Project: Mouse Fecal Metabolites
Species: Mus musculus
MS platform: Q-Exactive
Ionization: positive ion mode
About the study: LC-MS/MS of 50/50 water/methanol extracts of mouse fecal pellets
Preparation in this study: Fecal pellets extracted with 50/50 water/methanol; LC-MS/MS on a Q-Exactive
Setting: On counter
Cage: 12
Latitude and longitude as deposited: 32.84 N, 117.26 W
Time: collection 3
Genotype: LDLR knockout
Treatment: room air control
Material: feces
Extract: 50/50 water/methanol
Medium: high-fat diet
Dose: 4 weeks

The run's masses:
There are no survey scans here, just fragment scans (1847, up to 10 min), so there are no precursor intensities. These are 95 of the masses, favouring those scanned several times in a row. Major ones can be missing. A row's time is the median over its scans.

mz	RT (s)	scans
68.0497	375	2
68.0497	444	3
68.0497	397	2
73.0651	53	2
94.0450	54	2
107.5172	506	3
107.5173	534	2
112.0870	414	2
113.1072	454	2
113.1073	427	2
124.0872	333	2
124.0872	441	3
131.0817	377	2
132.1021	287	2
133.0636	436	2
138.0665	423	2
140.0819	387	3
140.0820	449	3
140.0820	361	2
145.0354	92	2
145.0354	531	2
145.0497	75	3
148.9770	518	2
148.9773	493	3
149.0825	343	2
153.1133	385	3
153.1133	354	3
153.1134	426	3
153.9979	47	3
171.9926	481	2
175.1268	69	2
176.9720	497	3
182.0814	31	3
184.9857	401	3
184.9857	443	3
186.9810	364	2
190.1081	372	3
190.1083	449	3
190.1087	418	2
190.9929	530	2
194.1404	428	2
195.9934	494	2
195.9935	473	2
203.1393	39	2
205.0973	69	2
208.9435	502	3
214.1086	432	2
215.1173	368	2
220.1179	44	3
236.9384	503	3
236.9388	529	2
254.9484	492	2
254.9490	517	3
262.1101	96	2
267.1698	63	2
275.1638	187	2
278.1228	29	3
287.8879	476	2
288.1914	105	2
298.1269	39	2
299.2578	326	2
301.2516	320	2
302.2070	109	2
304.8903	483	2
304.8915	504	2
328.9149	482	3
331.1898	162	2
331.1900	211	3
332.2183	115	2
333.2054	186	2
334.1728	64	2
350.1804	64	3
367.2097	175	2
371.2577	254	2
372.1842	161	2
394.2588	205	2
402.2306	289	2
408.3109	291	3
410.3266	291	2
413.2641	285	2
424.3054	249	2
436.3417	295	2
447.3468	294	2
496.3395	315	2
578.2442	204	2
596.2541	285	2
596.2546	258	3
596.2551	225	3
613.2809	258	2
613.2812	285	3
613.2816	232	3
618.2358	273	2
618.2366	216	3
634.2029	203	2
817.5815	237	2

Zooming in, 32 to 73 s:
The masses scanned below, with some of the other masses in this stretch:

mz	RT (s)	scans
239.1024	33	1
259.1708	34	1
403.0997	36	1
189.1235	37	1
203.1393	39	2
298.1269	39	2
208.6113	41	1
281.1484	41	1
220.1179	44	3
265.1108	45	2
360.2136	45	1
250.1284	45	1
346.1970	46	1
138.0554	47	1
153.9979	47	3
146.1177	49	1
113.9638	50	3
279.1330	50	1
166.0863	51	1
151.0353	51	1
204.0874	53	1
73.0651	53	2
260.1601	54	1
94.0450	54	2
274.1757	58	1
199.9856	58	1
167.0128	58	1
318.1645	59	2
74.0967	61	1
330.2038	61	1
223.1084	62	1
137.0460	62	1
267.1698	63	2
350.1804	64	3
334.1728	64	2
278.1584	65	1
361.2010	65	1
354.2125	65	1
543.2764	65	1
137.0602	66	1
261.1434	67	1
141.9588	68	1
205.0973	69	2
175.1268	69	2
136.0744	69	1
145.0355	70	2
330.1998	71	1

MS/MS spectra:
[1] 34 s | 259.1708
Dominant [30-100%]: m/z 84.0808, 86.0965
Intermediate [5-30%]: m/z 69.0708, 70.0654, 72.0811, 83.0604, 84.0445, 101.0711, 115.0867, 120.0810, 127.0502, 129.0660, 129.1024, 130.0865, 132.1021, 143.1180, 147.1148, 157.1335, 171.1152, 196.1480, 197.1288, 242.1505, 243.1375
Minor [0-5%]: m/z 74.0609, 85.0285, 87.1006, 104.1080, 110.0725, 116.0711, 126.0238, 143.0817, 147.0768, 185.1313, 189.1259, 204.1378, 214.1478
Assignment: Low-mass fragments fit 69.0708 C5H9+. No confident formula. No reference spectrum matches.

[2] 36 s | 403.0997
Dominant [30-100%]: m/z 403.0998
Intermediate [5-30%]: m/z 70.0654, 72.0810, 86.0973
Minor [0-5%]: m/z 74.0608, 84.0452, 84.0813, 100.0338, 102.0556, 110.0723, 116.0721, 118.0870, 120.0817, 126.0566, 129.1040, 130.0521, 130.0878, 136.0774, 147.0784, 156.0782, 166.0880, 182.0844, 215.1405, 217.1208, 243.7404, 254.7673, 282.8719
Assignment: Low-mass fragments fit 120.0817 C8H10N+, 118.0870 C5H12NO2+, 102.0556 C4H8NO2+, 86.0973 C5H12N+, 84.0813 C5H10N+, 84.0452 C4H6NO+, 74.0608 C3H8NO+, 72.0810 C4H10N+, 70.0654 C4H8N+. No confident formula. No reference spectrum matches.

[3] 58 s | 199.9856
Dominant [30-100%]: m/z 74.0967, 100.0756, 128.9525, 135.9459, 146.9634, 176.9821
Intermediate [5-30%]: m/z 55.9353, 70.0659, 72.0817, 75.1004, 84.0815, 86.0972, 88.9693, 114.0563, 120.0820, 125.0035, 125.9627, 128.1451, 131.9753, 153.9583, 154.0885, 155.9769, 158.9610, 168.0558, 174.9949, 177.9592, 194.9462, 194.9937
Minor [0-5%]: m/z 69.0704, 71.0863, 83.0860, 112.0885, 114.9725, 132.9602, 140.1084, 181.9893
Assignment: Likely inorganic or metal-containing ion. A better scan would help confirm this. (p = 0.78)

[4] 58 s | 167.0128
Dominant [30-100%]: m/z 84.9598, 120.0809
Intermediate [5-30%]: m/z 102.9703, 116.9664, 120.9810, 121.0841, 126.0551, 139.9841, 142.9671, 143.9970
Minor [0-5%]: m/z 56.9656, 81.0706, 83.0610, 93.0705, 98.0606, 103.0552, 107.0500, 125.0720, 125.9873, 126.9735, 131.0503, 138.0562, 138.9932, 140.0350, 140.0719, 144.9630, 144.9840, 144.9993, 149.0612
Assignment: Reads as calcium adduct ion (CaC5H7N2O2+). (p = 0.86)

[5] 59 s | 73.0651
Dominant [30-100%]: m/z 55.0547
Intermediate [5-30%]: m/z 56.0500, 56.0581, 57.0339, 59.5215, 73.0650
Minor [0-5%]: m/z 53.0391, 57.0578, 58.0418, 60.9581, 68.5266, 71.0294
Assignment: Likely formula C4H8O ([M+H]+, ion C4H9O+). (p = 0.99). Class: Organooxygen compounds.
Candidates for C4H8O [M+H]+, with the chance of each:
  2-methylpropanal, CC(C)C=O (0.39)
  Butanone, CCC(C)=O (0.11)
  not listed (0.50)
Peak assignments:
  m/z 73.0650 precursor
  m/z 57.0339 C3H5O+ (loss of CH4)
  m/z 55.0547 C4H7+ (loss of H2O)

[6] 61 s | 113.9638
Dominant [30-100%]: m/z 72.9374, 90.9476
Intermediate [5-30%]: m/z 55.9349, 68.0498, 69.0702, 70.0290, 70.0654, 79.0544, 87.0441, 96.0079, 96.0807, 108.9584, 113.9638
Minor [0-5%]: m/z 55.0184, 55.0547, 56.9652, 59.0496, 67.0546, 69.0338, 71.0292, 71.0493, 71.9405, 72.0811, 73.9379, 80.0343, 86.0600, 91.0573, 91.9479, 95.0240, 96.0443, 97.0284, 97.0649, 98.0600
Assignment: Reads as iron adduct ion (FeC2H4NO+). (p = 0.97)

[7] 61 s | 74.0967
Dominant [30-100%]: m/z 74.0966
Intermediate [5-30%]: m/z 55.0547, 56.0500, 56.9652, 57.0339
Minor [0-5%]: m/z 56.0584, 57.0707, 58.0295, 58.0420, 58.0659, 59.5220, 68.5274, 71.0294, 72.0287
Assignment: Best ion formula, uncertain: C4H12N+.

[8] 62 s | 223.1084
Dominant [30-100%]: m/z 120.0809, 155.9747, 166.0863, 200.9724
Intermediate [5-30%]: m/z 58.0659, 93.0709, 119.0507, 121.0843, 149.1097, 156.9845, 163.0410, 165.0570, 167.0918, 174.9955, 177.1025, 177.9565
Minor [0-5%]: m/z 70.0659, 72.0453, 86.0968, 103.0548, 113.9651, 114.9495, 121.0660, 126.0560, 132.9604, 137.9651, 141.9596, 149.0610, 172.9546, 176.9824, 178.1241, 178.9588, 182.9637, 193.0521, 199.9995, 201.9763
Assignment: [M+H]+ of C11H14N2O3; probably Glycyl-phenylalanine, NCC(=O)NC(Cc1ccccc1)C(=O)O or a near isomer. (p = 0.85). Class: Carboxylic acids and derivatives.
Peak assignments:
  m/z 177.1025 C10H13N2O+ (loss of CH2O2)
  m/z 166.0863 C9H12NO2+ (loss of C2H3NO)
  m/z 120.0809 C8H10N+ (loss of C3H5NO3)
  m/z 93.0709 C7H9+ (loss of C4H6N2O3)
  m/z 86.0968 C5H12N+ (loss of C6H3NO3)
  m/z 58.0659 C3H8N+ (loss of C8H7NO3)

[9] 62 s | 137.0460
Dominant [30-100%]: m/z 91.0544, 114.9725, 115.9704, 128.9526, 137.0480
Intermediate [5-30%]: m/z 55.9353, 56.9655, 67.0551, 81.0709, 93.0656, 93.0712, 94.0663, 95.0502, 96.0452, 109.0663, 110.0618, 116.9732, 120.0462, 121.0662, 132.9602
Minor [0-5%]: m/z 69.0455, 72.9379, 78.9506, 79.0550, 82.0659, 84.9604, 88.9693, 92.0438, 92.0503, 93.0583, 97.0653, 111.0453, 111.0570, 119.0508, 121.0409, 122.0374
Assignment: Low-mass fragments fit 96.0452 C5H6NO+, 92.0503 C6H6N+, 91.0544 C7H7+, 82.0659 C5H8N+, 79.0550 C6H7+, 69.0455 C3H5N2+, 67.0551 C5H7+. No confident formula. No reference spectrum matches.

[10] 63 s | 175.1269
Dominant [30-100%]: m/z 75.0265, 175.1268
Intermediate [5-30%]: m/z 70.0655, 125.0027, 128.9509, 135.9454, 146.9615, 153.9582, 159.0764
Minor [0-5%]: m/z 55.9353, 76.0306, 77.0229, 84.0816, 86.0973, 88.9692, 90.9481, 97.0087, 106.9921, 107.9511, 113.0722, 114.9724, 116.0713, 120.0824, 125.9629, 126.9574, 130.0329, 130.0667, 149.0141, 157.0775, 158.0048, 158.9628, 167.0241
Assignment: Best ion formula, uncertain: C8H19N2S+. (p = 0.72).
Peak assignments:
  m/z 175.1268 precursor
  m/z 75.0265 C3H7S+ (loss of C5H12N2)
  m/z 70.0655 C4H8N+ (loss of C4H11NS)

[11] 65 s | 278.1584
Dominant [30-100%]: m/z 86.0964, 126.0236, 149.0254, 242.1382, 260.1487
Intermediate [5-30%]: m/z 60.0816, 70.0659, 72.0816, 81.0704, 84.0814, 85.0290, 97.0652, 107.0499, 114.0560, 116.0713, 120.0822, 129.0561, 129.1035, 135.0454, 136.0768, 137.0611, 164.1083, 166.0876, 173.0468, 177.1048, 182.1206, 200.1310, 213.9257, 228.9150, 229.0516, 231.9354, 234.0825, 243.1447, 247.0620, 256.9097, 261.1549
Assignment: Best ion formula, uncertain: C12H24NO6+. A better scan would help confirm this. (p = 0.78).
Peak assignments:
  m/z 260.1487 C12H22NO5+ (loss of H2O)
  m/z 242.1382 C12H20NO4+ (loss of 2 H2O)
  m/z 166.0876 C9H12NO2+
  m/z 164.1083 C10H14NO+
  m/z 136.0768 C8H10NO+
  m/z 116.0713 C5H10NO2+ (loss of C7H14O4)
  m/z 114.0560 C5H8NO2+ (loss of C7H16O4)
  m/z 107.0499 C7H7O+
  m/z 97.0652 C6H9O+ (loss of C6H15NO5)
  m/z 86.0964 C5H12N+ (loss of C7H12O6)
  m/z 85.0290 C4H5O2+ (loss of C8H19NO4)
  m/z 84.0814 C5H10N+ (loss of C7H14O6)
  m/z 81.0704 C6H9+ (loss of C6H15NO6)
  m/z 72.0816 C4H10N+
  m/z 70.0659 C4H8N+
  m/z 60.0816 C3H10N+

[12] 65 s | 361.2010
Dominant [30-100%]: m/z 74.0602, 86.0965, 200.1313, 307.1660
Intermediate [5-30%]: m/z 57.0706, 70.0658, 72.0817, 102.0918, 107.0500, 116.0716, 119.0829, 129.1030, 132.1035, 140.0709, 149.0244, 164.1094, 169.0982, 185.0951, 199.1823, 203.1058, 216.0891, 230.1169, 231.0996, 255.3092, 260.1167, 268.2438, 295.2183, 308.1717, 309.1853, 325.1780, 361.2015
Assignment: Low-mass fragments fit 129.1030 C6H13N2O+, 116.0716 C5H10NO2+, 107.0500 C7H7O+, 86.0965 C5H12N+, 74.0602 C3H8NO+, 72.0817 C4H10N+, 70.0658 C4H8N+, 57.0706 C4H9+. No confident formula. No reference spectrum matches.

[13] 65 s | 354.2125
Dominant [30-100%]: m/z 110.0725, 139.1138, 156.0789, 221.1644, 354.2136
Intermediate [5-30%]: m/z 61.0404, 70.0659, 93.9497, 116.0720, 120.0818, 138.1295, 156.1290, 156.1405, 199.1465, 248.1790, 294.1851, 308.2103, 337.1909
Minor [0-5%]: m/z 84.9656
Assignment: Likely formula C16H27N5O4 ([M+H]+, ion C16H28N5O4+). (p = 0.85). Class: Polypeptides. A better scan would help confirm this.
Peak assignments:
  m/z 354.2136 precursor
  m/z 308.2103 C15H26N5O2+ (loss of CH2O2)
  m/z 221.1644 C13H21N2O+ (loss of C3H7N3O3)
  m/z 120.0818 C8H10N+
  m/z 70.0659 C4H8N+

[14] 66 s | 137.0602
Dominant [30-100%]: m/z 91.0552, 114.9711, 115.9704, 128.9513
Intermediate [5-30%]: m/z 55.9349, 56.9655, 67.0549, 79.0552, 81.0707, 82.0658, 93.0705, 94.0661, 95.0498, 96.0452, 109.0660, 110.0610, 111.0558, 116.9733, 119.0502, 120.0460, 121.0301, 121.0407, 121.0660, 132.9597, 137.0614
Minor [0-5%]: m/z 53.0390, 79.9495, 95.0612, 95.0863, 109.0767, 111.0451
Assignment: Likely formula C8H8O2 ([M+H]+, ion C8H9O2+). Much of the strong signal is not assigned to this ion.

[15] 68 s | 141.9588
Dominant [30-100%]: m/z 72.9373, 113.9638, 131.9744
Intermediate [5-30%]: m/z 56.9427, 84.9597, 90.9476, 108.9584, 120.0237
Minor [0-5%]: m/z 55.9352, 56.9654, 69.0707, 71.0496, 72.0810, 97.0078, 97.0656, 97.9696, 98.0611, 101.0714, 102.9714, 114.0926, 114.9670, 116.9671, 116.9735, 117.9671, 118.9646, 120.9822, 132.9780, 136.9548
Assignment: Likely inorganic or metal-containing ion. (p = 0.80)

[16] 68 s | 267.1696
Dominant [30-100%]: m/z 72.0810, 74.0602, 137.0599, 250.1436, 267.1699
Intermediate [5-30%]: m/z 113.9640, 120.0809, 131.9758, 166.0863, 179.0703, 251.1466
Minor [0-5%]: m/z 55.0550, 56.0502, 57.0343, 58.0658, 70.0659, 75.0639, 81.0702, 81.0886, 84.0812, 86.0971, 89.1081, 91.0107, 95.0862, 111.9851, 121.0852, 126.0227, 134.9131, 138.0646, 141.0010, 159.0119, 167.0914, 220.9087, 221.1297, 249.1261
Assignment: [M+H]+ of C14H22N2O3; best candidate, uncertain: COc1cc(CCC(=O)NCCCCN)ccc1O. (p = 0.51).
Candidates for C14H22N2O3 [M+H]+, with the chance of each:
  COc1cc(CCC(=O)NCCCCN)ccc1O (0.51)
  COc1ccc(CCC(=O)NCCCCN)cc1O (in silico) (0.04)
  not listed (0.45)
Peak assignments:
  m/z 267.1699 precursor
  m/z 250.1436 C14H20NO3+ (loss of NH3)
  m/z 221.1297 C12H17N2O2+ (loss of C2H6O)
  m/z 179.0703 C10H11O3+ (loss of C4H12N2)
  m/z 166.0863 C9H12NO2+ (loss of C5H11NO)
  m/z 137.0599 C8H9O2+ (loss of C6H14N2O)
  m/z 120.0809 C8H10N+ (loss of C6H13NO3)
  m/z 89.1081 C4H13N2+ (loss of C10H10O3)
  m/z 74.0602 C3H8NO+ (loss of C11H15NO2)
  m/z 72.0810 C4H10N+ (loss of C10H13NO3)

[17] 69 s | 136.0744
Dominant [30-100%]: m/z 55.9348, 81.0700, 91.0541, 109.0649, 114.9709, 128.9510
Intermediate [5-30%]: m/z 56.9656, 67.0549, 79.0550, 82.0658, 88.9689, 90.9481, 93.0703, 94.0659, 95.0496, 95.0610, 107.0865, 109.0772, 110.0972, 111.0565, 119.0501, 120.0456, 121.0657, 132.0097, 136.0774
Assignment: Best ion formula, uncertain: C8H10NO+. This spectrum alone may not be enough to confirm it. (p = 0.62).
Peak assignments:
  m/z 120.0456 C7H6NO+ (loss of CH4)
  m/z 119.0501 C8H7O+ (loss of NH3)
  m/z 109.0649 C7H9O+ (loss of HCN)
  m/z 95.0496 C6H7O+ (loss of C2H3N)
  m/z 94.0659 C6H8N+ (loss of C2H2O)
  m/z 93.0703 C7H9+ (loss of HNCO)
  m/z 91.0541 C7H7+ (loss of CH3NO)
  m/z 82.0658 C5H8N+ (loss of C3H2O)
  m/z 81.0700 C6H9+ (loss of C2HNO)
  m/z 79.0550 C6H7+ (loss of C2H3NO)
  m/z 67.0549 C5H7+ (loss of C3H3NO)

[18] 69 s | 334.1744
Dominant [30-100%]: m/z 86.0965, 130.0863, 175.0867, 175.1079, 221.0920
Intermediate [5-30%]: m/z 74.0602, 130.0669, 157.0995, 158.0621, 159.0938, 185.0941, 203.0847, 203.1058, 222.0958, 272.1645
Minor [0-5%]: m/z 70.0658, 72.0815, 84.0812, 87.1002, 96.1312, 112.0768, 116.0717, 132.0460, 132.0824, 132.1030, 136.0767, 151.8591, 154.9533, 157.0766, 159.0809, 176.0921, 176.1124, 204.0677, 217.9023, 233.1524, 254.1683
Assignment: Likely formula C17H23N3O4 ([M+H]+, ion C17H24N3O4+). (p = 0.77).
Candidates for C17H23N3O4 [M+H]+, with the chance of each:
  CC(C)CC(NC(=O)C(N)CC1C(=O)Nc2ccccc21)C(=O)O (0.14)
  CC(C)CC(N)C(=O)NC(CC1C(=O)Nc2ccccc21)C(=O)O (in silico) (0.07)
  not listed (0.79)
Peak assignments:
  m/z 221.0920 C11H13N2O3+ (loss of C6H11NO)
  m/z 203.1058 C13H15O2+ (loss of C4H9N3O2)
  m/z 203.0847 C16H11+
  m/z 175.1079 C7H15N2O3+ (loss of C10H9NO)
  m/z 175.0867 C10H11N2O+ (loss of C7H13NO3)
  m/z 130.0863 C6H12NO2+
  m/z 112.0768 C6H10NO+
  m/z 86.0965 C5H12N+
  m/z 74.0602 C3H8NO+

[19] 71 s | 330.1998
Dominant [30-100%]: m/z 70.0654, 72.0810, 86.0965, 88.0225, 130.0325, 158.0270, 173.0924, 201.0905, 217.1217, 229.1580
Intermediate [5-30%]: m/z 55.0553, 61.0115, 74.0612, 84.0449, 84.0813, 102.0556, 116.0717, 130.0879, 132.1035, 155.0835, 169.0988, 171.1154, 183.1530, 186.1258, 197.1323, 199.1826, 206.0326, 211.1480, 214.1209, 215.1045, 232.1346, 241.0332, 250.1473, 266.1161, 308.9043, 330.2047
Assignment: Likely formula C15H27N3O5 ([M+H]+, ion C15H28N3O5+). (p = 0.98).
Peak assignments:
  m/z 330.2047 precursor
  m/z 232.1346 C14H18NO2+
  m/z 229.1580 C14H19N3+•
  m/z 217.1217 C14H17O2+
  m/z 215.1045 C12H13N3O+•
  m/z 201.0905 C13H13O2+
  m/z 173.0924 C7H13N2O3+ (loss of C8H15NO2)
  m/z 116.0717 C5H10NO2+
  m/z 102.0556 C4H8NO2+
  m/z 86.0965 C5H12N+
  m/z 84.0813 C5H10N+
  m/z 84.0449 C4H6NO+
  m/z 74.0612 C3H8NO+
  m/z 72.0810 C4H10N+
  m/z 70.0654 C4H8N+
  m/z 55.0553 C4H7+

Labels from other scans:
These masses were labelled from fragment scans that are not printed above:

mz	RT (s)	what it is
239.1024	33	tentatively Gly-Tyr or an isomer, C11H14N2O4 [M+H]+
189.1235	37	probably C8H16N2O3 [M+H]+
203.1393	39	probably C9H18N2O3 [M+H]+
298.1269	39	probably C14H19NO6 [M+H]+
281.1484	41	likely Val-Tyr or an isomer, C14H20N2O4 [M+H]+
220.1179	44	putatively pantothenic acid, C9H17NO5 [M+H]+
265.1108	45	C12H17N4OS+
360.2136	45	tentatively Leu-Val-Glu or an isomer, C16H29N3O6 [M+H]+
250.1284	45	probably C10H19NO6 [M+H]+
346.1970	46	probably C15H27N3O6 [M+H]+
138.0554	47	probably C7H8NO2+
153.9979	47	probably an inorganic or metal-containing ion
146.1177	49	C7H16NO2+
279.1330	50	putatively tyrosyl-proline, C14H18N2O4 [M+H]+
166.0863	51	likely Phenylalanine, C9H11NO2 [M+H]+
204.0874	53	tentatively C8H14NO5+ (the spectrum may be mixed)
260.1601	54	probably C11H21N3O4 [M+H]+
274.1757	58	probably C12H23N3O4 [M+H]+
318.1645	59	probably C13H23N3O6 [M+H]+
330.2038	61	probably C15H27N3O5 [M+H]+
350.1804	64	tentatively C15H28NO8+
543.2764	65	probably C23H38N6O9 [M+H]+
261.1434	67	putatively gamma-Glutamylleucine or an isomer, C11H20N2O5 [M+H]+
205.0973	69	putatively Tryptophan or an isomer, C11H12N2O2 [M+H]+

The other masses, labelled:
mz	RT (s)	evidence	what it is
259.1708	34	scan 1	unlabelled
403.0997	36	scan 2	unlabelled
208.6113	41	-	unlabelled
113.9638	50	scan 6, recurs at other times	probably an iron adduct ion (perhaps background, or a peak's tail)
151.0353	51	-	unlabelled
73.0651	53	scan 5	probably C4H8O [M+H]+
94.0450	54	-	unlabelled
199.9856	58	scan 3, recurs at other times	probably an inorganic or metal-containing ion (perhaps background, or a peak's tail)
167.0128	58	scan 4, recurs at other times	probably a calcium adduct ion (perhaps background, or a peak's tail)
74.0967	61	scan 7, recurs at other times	tentatively C4H12N+ (perhaps background, or a peak's tail)
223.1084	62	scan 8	likely Glycyl-phenylalanine or an isomer, C11H14N2O3 [M+H]+
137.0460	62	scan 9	unlabelled
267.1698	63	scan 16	tentatively COc1cc(CCC(=O)NCCCCN)ccc1O, C14H22N2O3 [M+H]+
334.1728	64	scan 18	probably C17H23N3O4 [M+H]+
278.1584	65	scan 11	tentatively C12H24NO6+
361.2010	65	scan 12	unlabelled
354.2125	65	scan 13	probably C16H27N5O4 [M+H]+
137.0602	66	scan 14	probably C8H8O2 [M+H]+ (the spectrum may be mixed)
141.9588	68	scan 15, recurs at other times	probably an inorganic or metal-containing ion (perhaps background, or a peak's tail)
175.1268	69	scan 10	tentatively C8H19N2S+
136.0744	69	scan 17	tentatively C8H10NO+
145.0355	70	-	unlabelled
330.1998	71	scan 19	probably C15H27N3O5 [M+H]+